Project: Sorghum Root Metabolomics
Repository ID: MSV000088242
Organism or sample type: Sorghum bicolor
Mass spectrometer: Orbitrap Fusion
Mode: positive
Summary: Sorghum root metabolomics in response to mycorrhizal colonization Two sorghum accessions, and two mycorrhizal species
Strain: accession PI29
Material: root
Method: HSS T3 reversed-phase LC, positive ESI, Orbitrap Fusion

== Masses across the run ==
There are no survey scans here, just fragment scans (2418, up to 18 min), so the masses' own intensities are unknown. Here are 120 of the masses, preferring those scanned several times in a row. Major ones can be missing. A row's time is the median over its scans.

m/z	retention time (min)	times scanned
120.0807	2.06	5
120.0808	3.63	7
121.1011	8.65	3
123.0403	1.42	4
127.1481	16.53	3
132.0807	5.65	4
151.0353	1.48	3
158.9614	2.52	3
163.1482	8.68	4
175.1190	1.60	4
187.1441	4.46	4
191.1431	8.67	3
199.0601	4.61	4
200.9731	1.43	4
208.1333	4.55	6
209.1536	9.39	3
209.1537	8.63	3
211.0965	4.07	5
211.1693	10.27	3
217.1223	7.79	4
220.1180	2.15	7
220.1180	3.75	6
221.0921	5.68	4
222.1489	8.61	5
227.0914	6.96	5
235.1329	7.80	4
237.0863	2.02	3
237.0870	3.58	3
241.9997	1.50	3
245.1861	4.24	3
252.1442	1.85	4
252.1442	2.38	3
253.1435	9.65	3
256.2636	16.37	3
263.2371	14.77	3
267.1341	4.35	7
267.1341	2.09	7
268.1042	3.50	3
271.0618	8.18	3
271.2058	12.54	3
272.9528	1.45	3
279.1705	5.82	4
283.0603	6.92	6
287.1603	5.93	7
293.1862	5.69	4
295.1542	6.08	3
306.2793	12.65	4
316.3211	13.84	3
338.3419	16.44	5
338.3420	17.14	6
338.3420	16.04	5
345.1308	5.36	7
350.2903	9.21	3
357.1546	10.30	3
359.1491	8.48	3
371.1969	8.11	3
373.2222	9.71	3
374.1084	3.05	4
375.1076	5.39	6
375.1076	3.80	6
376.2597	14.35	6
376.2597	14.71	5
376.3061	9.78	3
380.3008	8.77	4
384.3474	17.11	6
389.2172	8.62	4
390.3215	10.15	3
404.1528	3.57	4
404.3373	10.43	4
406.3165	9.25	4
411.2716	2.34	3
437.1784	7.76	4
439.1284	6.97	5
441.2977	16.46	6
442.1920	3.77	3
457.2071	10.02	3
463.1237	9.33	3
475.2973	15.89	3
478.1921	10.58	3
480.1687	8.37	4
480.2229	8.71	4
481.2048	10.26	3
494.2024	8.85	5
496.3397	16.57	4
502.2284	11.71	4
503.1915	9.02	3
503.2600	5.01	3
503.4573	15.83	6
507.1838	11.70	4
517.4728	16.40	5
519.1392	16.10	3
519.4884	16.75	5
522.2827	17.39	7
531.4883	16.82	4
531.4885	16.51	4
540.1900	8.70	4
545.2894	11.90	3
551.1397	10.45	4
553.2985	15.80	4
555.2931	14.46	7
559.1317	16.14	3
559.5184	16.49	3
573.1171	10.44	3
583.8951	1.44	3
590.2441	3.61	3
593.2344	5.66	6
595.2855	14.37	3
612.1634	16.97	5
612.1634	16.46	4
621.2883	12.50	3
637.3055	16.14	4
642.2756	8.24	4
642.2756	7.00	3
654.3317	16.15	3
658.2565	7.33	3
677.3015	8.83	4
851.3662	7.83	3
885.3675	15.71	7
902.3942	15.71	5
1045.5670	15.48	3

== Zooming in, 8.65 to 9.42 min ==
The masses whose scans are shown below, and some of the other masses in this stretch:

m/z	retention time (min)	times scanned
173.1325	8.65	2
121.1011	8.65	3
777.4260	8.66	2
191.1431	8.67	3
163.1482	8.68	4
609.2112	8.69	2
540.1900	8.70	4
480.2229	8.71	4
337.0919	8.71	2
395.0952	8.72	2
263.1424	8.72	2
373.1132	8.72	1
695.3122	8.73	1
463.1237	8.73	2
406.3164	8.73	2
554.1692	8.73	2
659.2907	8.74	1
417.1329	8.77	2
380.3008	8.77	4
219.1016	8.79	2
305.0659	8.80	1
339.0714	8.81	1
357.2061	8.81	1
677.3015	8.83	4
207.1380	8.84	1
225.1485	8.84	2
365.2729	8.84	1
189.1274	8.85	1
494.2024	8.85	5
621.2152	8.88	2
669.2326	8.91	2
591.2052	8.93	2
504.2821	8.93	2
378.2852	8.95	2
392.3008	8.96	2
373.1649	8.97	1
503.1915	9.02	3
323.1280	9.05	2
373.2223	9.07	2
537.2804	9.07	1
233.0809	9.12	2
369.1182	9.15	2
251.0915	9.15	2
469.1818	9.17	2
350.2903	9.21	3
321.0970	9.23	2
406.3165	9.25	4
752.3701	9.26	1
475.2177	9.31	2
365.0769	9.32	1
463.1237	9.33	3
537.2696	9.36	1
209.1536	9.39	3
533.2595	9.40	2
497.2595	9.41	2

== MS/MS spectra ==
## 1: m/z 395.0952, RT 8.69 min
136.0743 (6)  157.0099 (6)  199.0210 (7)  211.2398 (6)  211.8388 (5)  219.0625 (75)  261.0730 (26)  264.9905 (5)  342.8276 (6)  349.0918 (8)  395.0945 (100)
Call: O=C(OCC(O)COC1OC(C(=O)O)C(O)C(O)C1O)c1ccccc1 or a close isomer (C16H20O10, [M+Na]+). Estimated probability 0.95.
Peaks:
395.0945 = C16H20NaO10+ precursor
261.0730 = C12H14NaO5+ (loss of C4H6O5)
219.0625 = C10H12NaO4+ (loss of C6H8O6)
199.0210 = C6H8NaO6+ (loss of C10H12O4)
157.0099 = C4H6NaO5+

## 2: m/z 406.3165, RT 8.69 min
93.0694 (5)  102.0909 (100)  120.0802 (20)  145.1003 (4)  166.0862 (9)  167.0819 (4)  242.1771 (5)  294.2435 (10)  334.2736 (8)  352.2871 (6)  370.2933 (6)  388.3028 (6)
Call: C21H44NO6+; most likely C21H43NO6 as [M+H]+. No structure assigned. Estimated probability 0.82.
Peaks:
370.2933 = C21H40NO4+ (loss of 2 H2O)
334.2736 = C21H36NO2+
166.0862 = C9H12NO2+
145.1003 = C11H13+
120.0802 = C8H10N+
102.0909 = C5H12NO+
93.0694 = C7H9+

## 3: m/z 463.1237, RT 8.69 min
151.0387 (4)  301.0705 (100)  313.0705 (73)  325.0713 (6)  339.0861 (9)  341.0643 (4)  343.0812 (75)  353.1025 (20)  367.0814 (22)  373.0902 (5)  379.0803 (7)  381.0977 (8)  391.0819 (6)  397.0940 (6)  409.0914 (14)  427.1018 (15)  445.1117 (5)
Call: Ion formula C22H23O11+; adduct and structure open. Estimated probability 1.00.
Peaks:
445.1117 = C22H21O10+ (loss of H2O)
427.1018 = C22H19O9+ (loss of 2 H2O)
409.0914 = C22H17O8+ (loss of 3 H2O)
379.0803 = C21H15O7+
373.0902 = C19H17O8+ (loss of C3H6O3)
341.0643 = C18H13O7+ (loss of C4H10O4)
339.0861 = C19H15O6+ (loss of C3H8O5)
313.0705 = C17H13O6+ (loss of C5H10O5)
301.0705 = C16H13O6+ (loss of C6H10O5)
151.0387 = C8H7O3+

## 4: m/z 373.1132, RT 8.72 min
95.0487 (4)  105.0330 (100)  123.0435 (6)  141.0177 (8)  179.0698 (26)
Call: Elutes with scan 1, and together they fit one molecule, C16H20O10, as [M+Na]+ there and [M+H]+ here. Going by this scan only: Formula C16H20O10, ion [M+H]+. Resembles 6-(3-benzoyloxy-2-hydroxypropoxy)-3,4,5-trihydroxyoxane-2-carboxylic acid (OC(COC(=O)c1ccccc1)COC1OC(C(=O)O)C(O)C(O)C1O) but not peak for peak; possibly an isomer.
Peaks:
179.0698 = C10H11O3+ (loss of C6H10O7)
141.0177 = C6H5O4+
123.0435 = C7H7O2+
105.0330 = C7H5O+
95.0487 = C6H7O+

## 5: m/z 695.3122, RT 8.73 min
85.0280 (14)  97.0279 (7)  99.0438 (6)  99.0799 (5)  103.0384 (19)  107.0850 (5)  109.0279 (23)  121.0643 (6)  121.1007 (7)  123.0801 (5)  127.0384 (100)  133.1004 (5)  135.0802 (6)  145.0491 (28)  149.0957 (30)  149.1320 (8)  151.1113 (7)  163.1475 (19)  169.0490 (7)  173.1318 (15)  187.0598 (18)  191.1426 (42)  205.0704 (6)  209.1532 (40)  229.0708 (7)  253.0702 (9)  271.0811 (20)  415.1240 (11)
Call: C31H51O17+; most likely C31H50O17 as [M+H]+. No structure assigned. Estimated probability 0.95. Likely class: Saccharolipids.
Peaks:
271.0811 = C12H15O7+
253.0702 = C12H13O6+
229.0708 = C10H13O6+
209.1532 = C13H21O2+
205.0704 = C8H13O6+
191.1426 = C13H19O+
187.0598 = C8H11O5+
173.1318 = C13H17+
169.0490 = C8H9O4+
163.1475 = C12H19+
151.1113 = C10H15O+
149.1320 = C11H17+
149.0957 = C10H13O+
145.0491 = C6H9O4+
135.0802 = C9H11O+
133.1004 = C10H13+
127.0384 = C6H7O3+
123.0801 = C8H11O+
121.1007 = C9H13+
121.0643 = C8H9O+
109.0279 = C6H5O2+
107.0850 = C8H11+
103.0384 = C4H7O3+
99.0799 = C6H11O+
99.0438 = C5H7O2+
97.0279 = C5H5O2+
85.0280 = C4H5O2+

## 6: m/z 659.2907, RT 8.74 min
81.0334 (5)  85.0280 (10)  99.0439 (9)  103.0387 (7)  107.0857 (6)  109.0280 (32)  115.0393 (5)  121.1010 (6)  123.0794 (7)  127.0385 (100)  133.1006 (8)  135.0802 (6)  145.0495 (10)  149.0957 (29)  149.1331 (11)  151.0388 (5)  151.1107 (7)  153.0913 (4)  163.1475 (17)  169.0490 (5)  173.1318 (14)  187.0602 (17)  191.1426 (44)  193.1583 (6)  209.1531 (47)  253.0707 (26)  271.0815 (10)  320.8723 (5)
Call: Elutes with scan 5, and the two masses fit one molecule, C31H50O17, as [M+H]+ there and [M+H-2H2O]+ here. So this ion is probably C31H47O15+.
Peaks:
253.0707 = C12H13O6+
209.1531 = C13H21O2+
193.1583 = C13H21O+
191.1426 = C13H19O+
187.0602 = C8H11O5+
173.1318 = C13H17+
169.0490 = C8H9O4+
163.1475 = C12H19+
153.0913 = C9H13O2+
151.1107 = C10H15O+
151.0388 = C8H7O3+
149.0957 = C10H13O+
145.0495 = C6H9O4+
135.0802 = C9H11O+
133.1006 = C10H13+
127.0385 = C6H7O3+
123.0794 = C8H11O+
121.1010 = C9H13+
115.0393 = C5H7O3+
109.0280 = C6H5O2+
107.0857 = C8H11+
103.0387 = C4H7O3+
99.0439 = C5H7O2+
85.0280 = C4H5O2+
81.0334 = C5H5O+

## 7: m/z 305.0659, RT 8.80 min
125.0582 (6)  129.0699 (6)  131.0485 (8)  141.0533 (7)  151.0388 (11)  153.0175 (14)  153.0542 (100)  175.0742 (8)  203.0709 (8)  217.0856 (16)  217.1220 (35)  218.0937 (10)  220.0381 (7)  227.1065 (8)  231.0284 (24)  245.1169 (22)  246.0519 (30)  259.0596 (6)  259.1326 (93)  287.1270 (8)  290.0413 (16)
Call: C15H13O7+; most likely C15H12O7 as [M+H]+. No structure assigned. Estimated probability 0.71.
Peaks:
290.0413 = C14H10O7+•
259.0596 = C14H11O5+ (loss of CH2O2)
246.0519 = C13H10O5+•
231.0284 = C12H7O5+ (loss of C3H6O2)
217.0856 = C13H13O3+ (loss of C2O4)
175.0742 = C11H11O2+ (loss of C4H2O5)
153.0542 = C8H9O3+ (loss of C7H4O4)
153.0175 = C7H5O4+ (loss of C8H8O3)
151.0388 = C8H7O3+ (loss of C7H6O4)
141.0533 = C7H9O3+ (loss of C8H4O4)
131.0485 = C9H7O+ (loss of C6H6O6)
129.0699 = C10H9+ (loss of C5H4O7)

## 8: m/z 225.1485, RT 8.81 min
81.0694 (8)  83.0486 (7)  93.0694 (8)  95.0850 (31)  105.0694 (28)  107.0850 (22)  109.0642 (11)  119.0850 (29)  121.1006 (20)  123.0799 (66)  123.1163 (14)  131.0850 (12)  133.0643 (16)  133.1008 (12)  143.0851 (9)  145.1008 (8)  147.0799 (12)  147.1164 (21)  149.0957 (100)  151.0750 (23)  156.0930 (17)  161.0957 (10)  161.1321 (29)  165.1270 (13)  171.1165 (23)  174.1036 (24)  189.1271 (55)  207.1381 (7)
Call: C13H21O3+; most likely C13H20O3 as [M+H]+. No structure assigned. Estimated probability 0.96.
Peaks:
207.1381 = C13H19O2+ (loss of H2O)
189.1271 = C13H17O+ (loss of 2 H2O)
174.1036 = C12H14O+•
171.1165 = C13H15+ (loss of 3 H2O)
165.1270 = C11H17O+ (loss of C2H4O2)
161.1321 = C12H17+ (loss of CH2O2 + H2O)
161.0957 = C11H13O+
156.0930 = C12H12+•
151.0750 = C9H11O2+ (loss of C4H10O)
149.0957 = C10H13O+ (loss of C3H8O2)
147.1164 = C11H15+ (loss of C2H6O3)
147.0799 = C10H11O+
145.1008 = C11H13+
143.0851 = C11H11+
133.1008 = C10H13+ (loss of C3H8O3)
131.0850 = C10H11+
123.1163 = C9H15+ (loss of C4H6O3)
123.0799 = C8H11O+ (loss of C5H10O2)
121.1006 = C9H13+ (loss of C4H8O3)
119.0850 = C9H11+ (loss of C4H10O3)
109.0642 = C7H9O+ (loss of C6H12O2)
107.0850 = C8H11+ (loss of C5H10O3)
105.0694 = C8H9+ (loss of C5H12O3)
95.0850 = C7H11+ (loss of C6H10O3)
93.0694 = C7H9+ (loss of C6H12O3)
83.0486 = C5H7O+ (loss of C8H14O2)
81.0694 = C6H9+ (loss of C7H12O3)

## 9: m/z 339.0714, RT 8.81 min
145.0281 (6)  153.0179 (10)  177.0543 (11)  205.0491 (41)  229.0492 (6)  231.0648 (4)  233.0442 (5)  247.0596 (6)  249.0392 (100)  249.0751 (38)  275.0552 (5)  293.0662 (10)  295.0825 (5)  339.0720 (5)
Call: C15H15O9+; most likely C15H14O9 as [M+H]+. No structure assigned. Estimated probability 0.98.
Peaks:
339.0720 = C15H15O9+ precursor
249.0751 = C13H13O5+ (loss of C2H2O4)
249.0392 = C12H9O6+ (loss of C3H6O3)
247.0596 = C13H11O5+ (loss of C2H4O4)
233.0442 = C12H9O5+ (loss of C3H6O4)
231.0648 = C13H11O4+ (loss of C2H4O5)
229.0492 = C13H9O4+ (loss of C2H6O5)
205.0491 = C11H9O4+ (loss of C4H6O5)
177.0543 = C10H9O3+ (loss of C5H6O6)
153.0179 = C7H5O4+ (loss of C8H10O5)
145.0281 = C9H5O2+ (loss of C6H10O7)

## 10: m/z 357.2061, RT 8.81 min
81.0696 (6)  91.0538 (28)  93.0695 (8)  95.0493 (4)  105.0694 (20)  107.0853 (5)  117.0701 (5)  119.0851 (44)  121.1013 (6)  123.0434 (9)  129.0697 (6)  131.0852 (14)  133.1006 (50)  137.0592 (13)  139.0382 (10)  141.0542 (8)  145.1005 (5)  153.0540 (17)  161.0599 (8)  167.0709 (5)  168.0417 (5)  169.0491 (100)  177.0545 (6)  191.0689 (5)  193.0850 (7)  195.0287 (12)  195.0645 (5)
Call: Ion formula C22H29O4+; adduct and structure open. Estimated probability 1.00.
Ranked candidates for C22H28O4 [M+H]+:
C=C1CCCC23OC4=C(CC2(C)C(C)CCC13C)C(=O)C(OC)=CC4=O, p=0.06
Neodactyloquinone, C=C1CCCC2C1(C)CCC1(C)CC3=C(OC21C)C(=O)C=C(OC)C3=O, p=0.04
C=C1CCCC2=C1C(C)CC(C)C2(C)CC1=C(O)C(=O)C=C(OC)C1=O, p=0.04
COC1=CC(=O)C2=C(CC3(C)C(C)CCC45CC4(C)CCCC35O2)C1=O, p=0.03
something else, p=0.83
Peaks:
195.0645 = C10H11O4+ (loss of C12H18)
193.0850 = C11H13O3+ (loss of C11H16O)
191.0689 = C11H11O3+ (loss of C11H18O)
177.0545 = C10H9O3+ (loss of C12H20O)
169.0491 = C8H9O4+ (loss of C14H20)
161.0599 = C10H9O2+ (loss of C12H20O2)
153.0540 = C8H9O3+
145.1005 = C11H13+
141.0542 = C7H9O3+
139.0382 = C7H7O3+
137.0592 = C8H9O2+
133.1006 = C10H13+
131.0852 = C10H11+
129.0697 = C10H9+
123.0434 = C7H7O2+
121.1013 = C9H13+
119.0851 = C9H11+
117.0701 = C9H9+
107.0853 = C8H11+
105.0694 = C8H9+
95.0493 = C6H7O+
93.0695 = C7H9+
91.0538 = C7H7+
81.0696 = C6H9+

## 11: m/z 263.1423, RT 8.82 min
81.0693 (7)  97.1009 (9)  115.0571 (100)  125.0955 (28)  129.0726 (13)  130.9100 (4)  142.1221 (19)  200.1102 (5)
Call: C11H23N2O3S+; most likely C11H22N2O3S as [M+H]+. No structure assigned. Estimated probability 0.82.
Ranked candidates for C11H22N2O3S [M+H]+:
CCCCCC(CC(N)=O)SCC(N)C(=O)O (in silico), p=0.10
2-(8-aminooctanoylamino)-3-sulfanylpropanoic acid, NCCCCCCCC(=O)NC(CS)C(=O)O, p=0.03
something else, p=0.87
Peaks:
200.1102 = C10H18NOS+ (loss of CH5NO2)
142.1221 = C8H16NO+ (loss of C3H7NO2S)
129.0726 = C7H13S+ (loss of C4H10N2O3)
125.0955 = C8H13O+ (loss of C3H10N2O2S)
115.0571 = C6H11S+ (loss of C5H12N2O3)
97.1009 = C7H13+ (loss of C4H10N2O3S)
81.0693 = C6H9+ (loss of C5H14N2O3S)

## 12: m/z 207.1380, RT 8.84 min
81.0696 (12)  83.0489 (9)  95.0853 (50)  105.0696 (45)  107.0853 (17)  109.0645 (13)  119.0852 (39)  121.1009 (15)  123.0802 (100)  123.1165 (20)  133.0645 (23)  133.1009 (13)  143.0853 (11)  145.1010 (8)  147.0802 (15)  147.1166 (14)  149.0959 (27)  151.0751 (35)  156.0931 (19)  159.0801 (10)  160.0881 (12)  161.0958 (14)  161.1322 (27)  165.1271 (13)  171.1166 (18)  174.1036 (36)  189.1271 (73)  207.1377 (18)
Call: Comes out with scan 8, and the two masses fit one molecule, C13H20O3, as [M+H]+ there and [M+H-H2O]+ here. So this ion is probably C13H19O2+.
Peaks:
207.1377 = C13H19O2+ precursor
189.1271 = C13H17O+ (loss of H2O)
174.1036 = C12H14O+•
171.1166 = C13H15+ (loss of 2 H2O)
165.1271 = C11H17O+ (loss of C2H2O)
161.1322 = C12H17+ (loss of CH2O2)
161.0958 = C11H13O+ (loss of C2H6O)
160.0881 = C11H12O+•
159.0801 = C11H11O+
156.0931 = C12H12+•
151.0751 = C9H11O2+ (loss of C4H8)
149.0959 = C10H13O+ (loss of C3H6O)
147.1166 = C11H15+ (loss of C2H4O2)
147.0802 = C10H11O+ (loss of C3H8O)
145.1010 = C11H13+ (loss of C2H6O2)
143.0853 = C11H11+
133.1009 = C10H13+ (loss of C3H6O2)
133.0645 = C9H9O+ (loss of C4H10O)
123.1165 = C9H15+ (loss of C4H4O2)
123.0802 = C8H11O+ (loss of C5H8O)
121.1009 = C9H13+ (loss of C4H6O2)
119.0852 = C9H11+ (loss of C4H8O2)
109.0645 = C7H9O+ (loss of C6H10O)
107.0853 = C8H11+ (loss of C5H8O2)
105.0696 = C8H9+ (loss of C5H10O2)
95.0853 = C7H11+ (loss of C6H8O2)
83.0489 = C5H7O+ (loss of C8H12O)
81.0696 = C6H9+ (loss of C7H10O2)

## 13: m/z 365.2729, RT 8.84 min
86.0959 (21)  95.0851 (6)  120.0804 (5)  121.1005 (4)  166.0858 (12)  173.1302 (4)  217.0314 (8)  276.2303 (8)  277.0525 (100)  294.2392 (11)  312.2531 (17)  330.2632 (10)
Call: Ion formula C18H38NO6+; adduct and structure open. The selected precursor is its M+1 isotope peak.

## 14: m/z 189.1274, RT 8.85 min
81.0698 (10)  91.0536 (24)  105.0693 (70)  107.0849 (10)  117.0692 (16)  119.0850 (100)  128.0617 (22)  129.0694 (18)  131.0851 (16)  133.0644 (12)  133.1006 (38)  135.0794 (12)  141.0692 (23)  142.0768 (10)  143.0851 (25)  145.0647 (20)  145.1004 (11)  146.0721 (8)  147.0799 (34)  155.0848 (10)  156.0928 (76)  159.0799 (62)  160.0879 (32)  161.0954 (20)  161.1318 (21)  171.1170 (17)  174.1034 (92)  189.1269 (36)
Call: Appears at about the same time as scan 8, and together they fit one molecule, C13H20O3, as [M+H]+ there and [M+H-2H2O]+ here. So this ion is probably C13H17O+.
Peaks:
189.1269 = C13H17O+ precursor
174.1034 = C12H14O+•
171.1170 = C13H15+ (loss of H2O)
161.1318 = C12H17+ (loss of CO)
161.0954 = C11H13O+ (loss of C2H4)
160.0879 = C11H12O+•
159.0799 = C11H11O+ (loss of C2H6)
156.0928 = C12H12+•
155.0848 = C12H11+
147.0799 = C10H11O+ (loss of C3H6)
145.1004 = C11H13+ (loss of C2H4O)
145.0647 = C10H9O+ (loss of C3H8)
143.0851 = C11H11+ (loss of C2H6O)
141.0692 = C11H9+
135.0794 = C9H11O+ (loss of C4H6)
133.1006 = C10H13+ (loss of C3H4O)
133.0644 = C9H9O+ (loss of C4H8)
131.0851 = C10H11+ (loss of C3H6O)
129.0694 = C10H9+ (loss of C3H8O)
128.0617 = C10H8+•
119.0850 = C9H11+ (loss of C4H6O)
117.0692 = C9H9+ (loss of C4H8O)
107.0849 = C8H11+ (loss of C5H6O)
105.0693 = C8H9+ (loss of C5H8O)
91.0536 = C7H7+ (loss of C6H10O)
81.0698 = C6H9+ (loss of C7H8O)

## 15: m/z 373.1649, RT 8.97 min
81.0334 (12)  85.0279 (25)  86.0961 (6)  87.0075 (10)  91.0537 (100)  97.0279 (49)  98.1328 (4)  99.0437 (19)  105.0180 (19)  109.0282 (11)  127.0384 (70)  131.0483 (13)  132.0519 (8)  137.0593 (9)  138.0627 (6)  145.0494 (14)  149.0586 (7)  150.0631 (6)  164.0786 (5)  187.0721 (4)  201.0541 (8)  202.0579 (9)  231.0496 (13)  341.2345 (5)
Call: C21H25O6+; most likely C21H24O6 as [M+H]+. No structure assigned. Estimated probability 0.80.
Ranked candidates for C21H24O6 [M+H]+:
COC1OC2COC(c3ccccc3)OC2C(OCc2ccccc2)C1O, p=0.13
COC1OC2COC(c3ccccc3)OC2C(O)C1OCc1ccccc1, p=0.06
something else, p=0.81
Peaks:
201.0541 = C12H9O3+ (loss of C9H16O3)
149.0586 = C9H9O2+
145.0494 = C6H9O4+
137.0593 = C8H9O2+
131.0483 = C9H7O+
127.0384 = C6H7O3+
109.0282 = C6H5O2+
105.0180 = C3H5O4+
99.0437 = C5H7O2+
97.0279 = C5H5O2+
91.0537 = C7H7+
87.0075 = C3H3O3+
85.0279 = C4H5O2+
81.0334 = C5H5O+

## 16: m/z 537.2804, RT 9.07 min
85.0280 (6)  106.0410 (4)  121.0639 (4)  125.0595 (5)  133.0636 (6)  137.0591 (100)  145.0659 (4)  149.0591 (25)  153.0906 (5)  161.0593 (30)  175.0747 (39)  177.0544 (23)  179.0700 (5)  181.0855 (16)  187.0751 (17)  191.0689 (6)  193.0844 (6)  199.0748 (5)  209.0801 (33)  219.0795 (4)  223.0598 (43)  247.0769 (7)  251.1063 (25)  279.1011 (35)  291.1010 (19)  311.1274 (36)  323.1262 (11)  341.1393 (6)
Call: Low-mass fragments fit 137.0591 C8H9O2+, 125.0595 C7H9O2+, 85.0280 C4H5O2+.

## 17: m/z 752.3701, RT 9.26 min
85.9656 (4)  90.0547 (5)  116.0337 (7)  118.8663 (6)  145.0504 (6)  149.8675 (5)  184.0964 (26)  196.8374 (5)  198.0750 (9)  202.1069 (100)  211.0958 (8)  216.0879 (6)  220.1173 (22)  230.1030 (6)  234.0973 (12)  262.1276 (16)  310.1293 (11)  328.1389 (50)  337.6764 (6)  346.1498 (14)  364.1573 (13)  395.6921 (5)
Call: Low-mass fragments fit 145.0504 C7H5N4+, 116.0337 C4H6NO3+, 90.0547 C3H8NO2+.

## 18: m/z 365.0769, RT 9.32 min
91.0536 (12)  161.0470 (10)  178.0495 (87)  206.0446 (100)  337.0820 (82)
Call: Ion formula probably C19H13N2O6+. Estimated probability 0.54.
Peaks:
206.0446 = C10H8NO4+ (loss of C9H5NO2)
178.0495 = C9H8NO3+ (loss of C10H5NO3)
91.0536 = C7H7+

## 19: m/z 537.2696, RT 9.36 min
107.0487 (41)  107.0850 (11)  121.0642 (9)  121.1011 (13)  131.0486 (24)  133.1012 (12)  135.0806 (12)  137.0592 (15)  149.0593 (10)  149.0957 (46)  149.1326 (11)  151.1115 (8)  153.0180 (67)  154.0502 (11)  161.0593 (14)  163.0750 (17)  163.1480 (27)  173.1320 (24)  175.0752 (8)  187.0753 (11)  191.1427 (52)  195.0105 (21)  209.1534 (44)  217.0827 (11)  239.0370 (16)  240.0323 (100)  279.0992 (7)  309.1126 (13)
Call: Ion formula probably C28H41O10+. Estimated probability 0.54.
Peaks:
209.1534 = C13H21O2+
191.1427 = C13H19O+
187.0753 = C12H11O2+
175.0752 = C11H11O2+
173.1320 = C13H17+
163.1480 = C12H19+
163.0750 = C10H11O2+
161.0593 = C10H9O2+
153.0180 = C7H5O4+
151.1115 = C10H15O+
149.1326 = C11H17+
149.0957 = C10H13O+
149.0593 = C9H9O2+
137.0592 = C8H9O2+
135.0806 = C9H11O+
133.1012 = C10H13+
131.0486 = C9H7O+
121.1011 = C9H13+
121.0642 = C8H9O+
107.0850 = C8H11+
107.0487 = C7H7O+

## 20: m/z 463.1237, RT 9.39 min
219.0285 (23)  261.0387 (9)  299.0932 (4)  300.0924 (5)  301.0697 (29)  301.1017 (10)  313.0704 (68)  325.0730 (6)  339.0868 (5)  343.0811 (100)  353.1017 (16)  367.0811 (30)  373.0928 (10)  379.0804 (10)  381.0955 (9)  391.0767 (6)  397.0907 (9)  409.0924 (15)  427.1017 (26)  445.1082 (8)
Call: Ion formula C22H23O11+; adduct and structure open. Estimated probability 1.00.
Peaks:
427.1017 = C22H19O9+ (loss of 2 H2O)
397.0907 = C21H17O8+
381.0955 = C21H17O7+
379.0804 = C21H15O7+
353.1017 = C20H17O6+ (loss of C2H6O5)
313.0704 = C17H13O6+ (loss of C5H10O5)
301.0697 = C16H13O6+ (loss of C6H10O5)
261.0387 = C13H9O6+
219.0285 = C11H7O5+

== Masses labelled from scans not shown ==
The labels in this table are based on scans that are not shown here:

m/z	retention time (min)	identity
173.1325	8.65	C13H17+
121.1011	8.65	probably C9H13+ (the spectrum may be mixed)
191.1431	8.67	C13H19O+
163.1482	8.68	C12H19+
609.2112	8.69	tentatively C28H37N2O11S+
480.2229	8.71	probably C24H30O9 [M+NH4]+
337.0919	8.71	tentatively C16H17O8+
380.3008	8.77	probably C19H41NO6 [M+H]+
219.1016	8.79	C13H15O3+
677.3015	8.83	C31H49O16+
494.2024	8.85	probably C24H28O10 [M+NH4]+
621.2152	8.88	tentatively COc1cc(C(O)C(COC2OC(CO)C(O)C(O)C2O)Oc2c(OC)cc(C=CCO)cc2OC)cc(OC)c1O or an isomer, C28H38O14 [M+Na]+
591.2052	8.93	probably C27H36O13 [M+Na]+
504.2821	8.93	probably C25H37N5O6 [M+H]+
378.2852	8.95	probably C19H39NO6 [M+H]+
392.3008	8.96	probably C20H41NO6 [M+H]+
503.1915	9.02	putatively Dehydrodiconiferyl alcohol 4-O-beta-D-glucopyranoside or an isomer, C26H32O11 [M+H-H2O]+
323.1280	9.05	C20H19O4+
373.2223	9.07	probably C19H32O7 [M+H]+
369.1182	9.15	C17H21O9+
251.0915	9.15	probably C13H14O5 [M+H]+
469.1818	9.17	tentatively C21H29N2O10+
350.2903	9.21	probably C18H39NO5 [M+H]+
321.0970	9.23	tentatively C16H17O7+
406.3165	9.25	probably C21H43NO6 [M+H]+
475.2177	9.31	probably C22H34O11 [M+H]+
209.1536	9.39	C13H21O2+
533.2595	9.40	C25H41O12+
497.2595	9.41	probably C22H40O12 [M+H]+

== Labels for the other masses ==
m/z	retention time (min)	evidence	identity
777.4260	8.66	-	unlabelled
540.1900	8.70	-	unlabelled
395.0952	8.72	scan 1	O=C(OCC(O)COC1OC(C(=O)O)C(O)C(O)C1O)c1ccccc1 or an isomer, C16H20O10 [M+Na]+
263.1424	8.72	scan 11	probably C11H22N2O3S [M+H]+
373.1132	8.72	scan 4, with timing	tentatively 6-(3-benzoyloxy-2-hydroxypropoxy)-3,4,5-trihydroxyoxane-2-carboxylic acid or an isomer, C16H20O10 [M+H]+, though it may just be [M+H]+ of the molecule that gives 395.0952 (O=C(OCC(O)COC1OC(C(=O)O)C(O)C(O)C1O)c1ccccc1 or an isomer)
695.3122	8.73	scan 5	probably C31H50O17 [M+H]+
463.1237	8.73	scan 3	C22H23O11+
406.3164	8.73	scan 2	probably C21H43NO6 [M+H]+
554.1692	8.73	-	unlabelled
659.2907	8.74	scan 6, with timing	probably [M+H-2H2O]+ of the molecule that gives 695.3122 (C31H50O17)
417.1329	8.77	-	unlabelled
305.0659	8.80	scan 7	probably C15H12O7 [M+H]+
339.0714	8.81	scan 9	probably C15H14O9 [M+H]+
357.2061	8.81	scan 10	C22H29O4+
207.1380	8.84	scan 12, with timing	probably [M+H-H2O]+ of the molecule that gives 225.1485 (C13H20O3)
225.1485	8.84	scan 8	probably C13H20O3 [M+H]+
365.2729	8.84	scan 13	perhaps an isotope peak of C18H38NO6+
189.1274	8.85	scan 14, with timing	probably [M+H-2H2O]+ of the molecule that gives 225.1485 (C13H20O3)
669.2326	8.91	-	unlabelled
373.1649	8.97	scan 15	probably C21H24O6 [M+H]+
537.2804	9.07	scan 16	unlabelled
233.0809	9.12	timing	probably [M+H-H2O]+ of the molecule that gives 251.0915 (C13H14O5)
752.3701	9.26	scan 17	unlabelled
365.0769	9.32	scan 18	tentatively C19H13N2O6+
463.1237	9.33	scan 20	C22H23O11+
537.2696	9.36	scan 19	tentatively C28H41O10+

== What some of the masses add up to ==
- At 8.73 min, 2 masses probably come from one molecule, C31H50O17: 695.3122 [M+H]+ and 659.2907 [M+H-2H2O]+.
- At 8.84 min, 3 masses probably come from one molecule, C13H20O3: 225.1485 [M+H]+, 207.1380 [M+H-H2O]+ and 189.1274 [M+H-2H2O]+.
- At 9.15 min, 2 masses probably come from one molecule, C13H14O5: 251.0915 [M+H]+ and 233.0809 [M+H-H2O]+.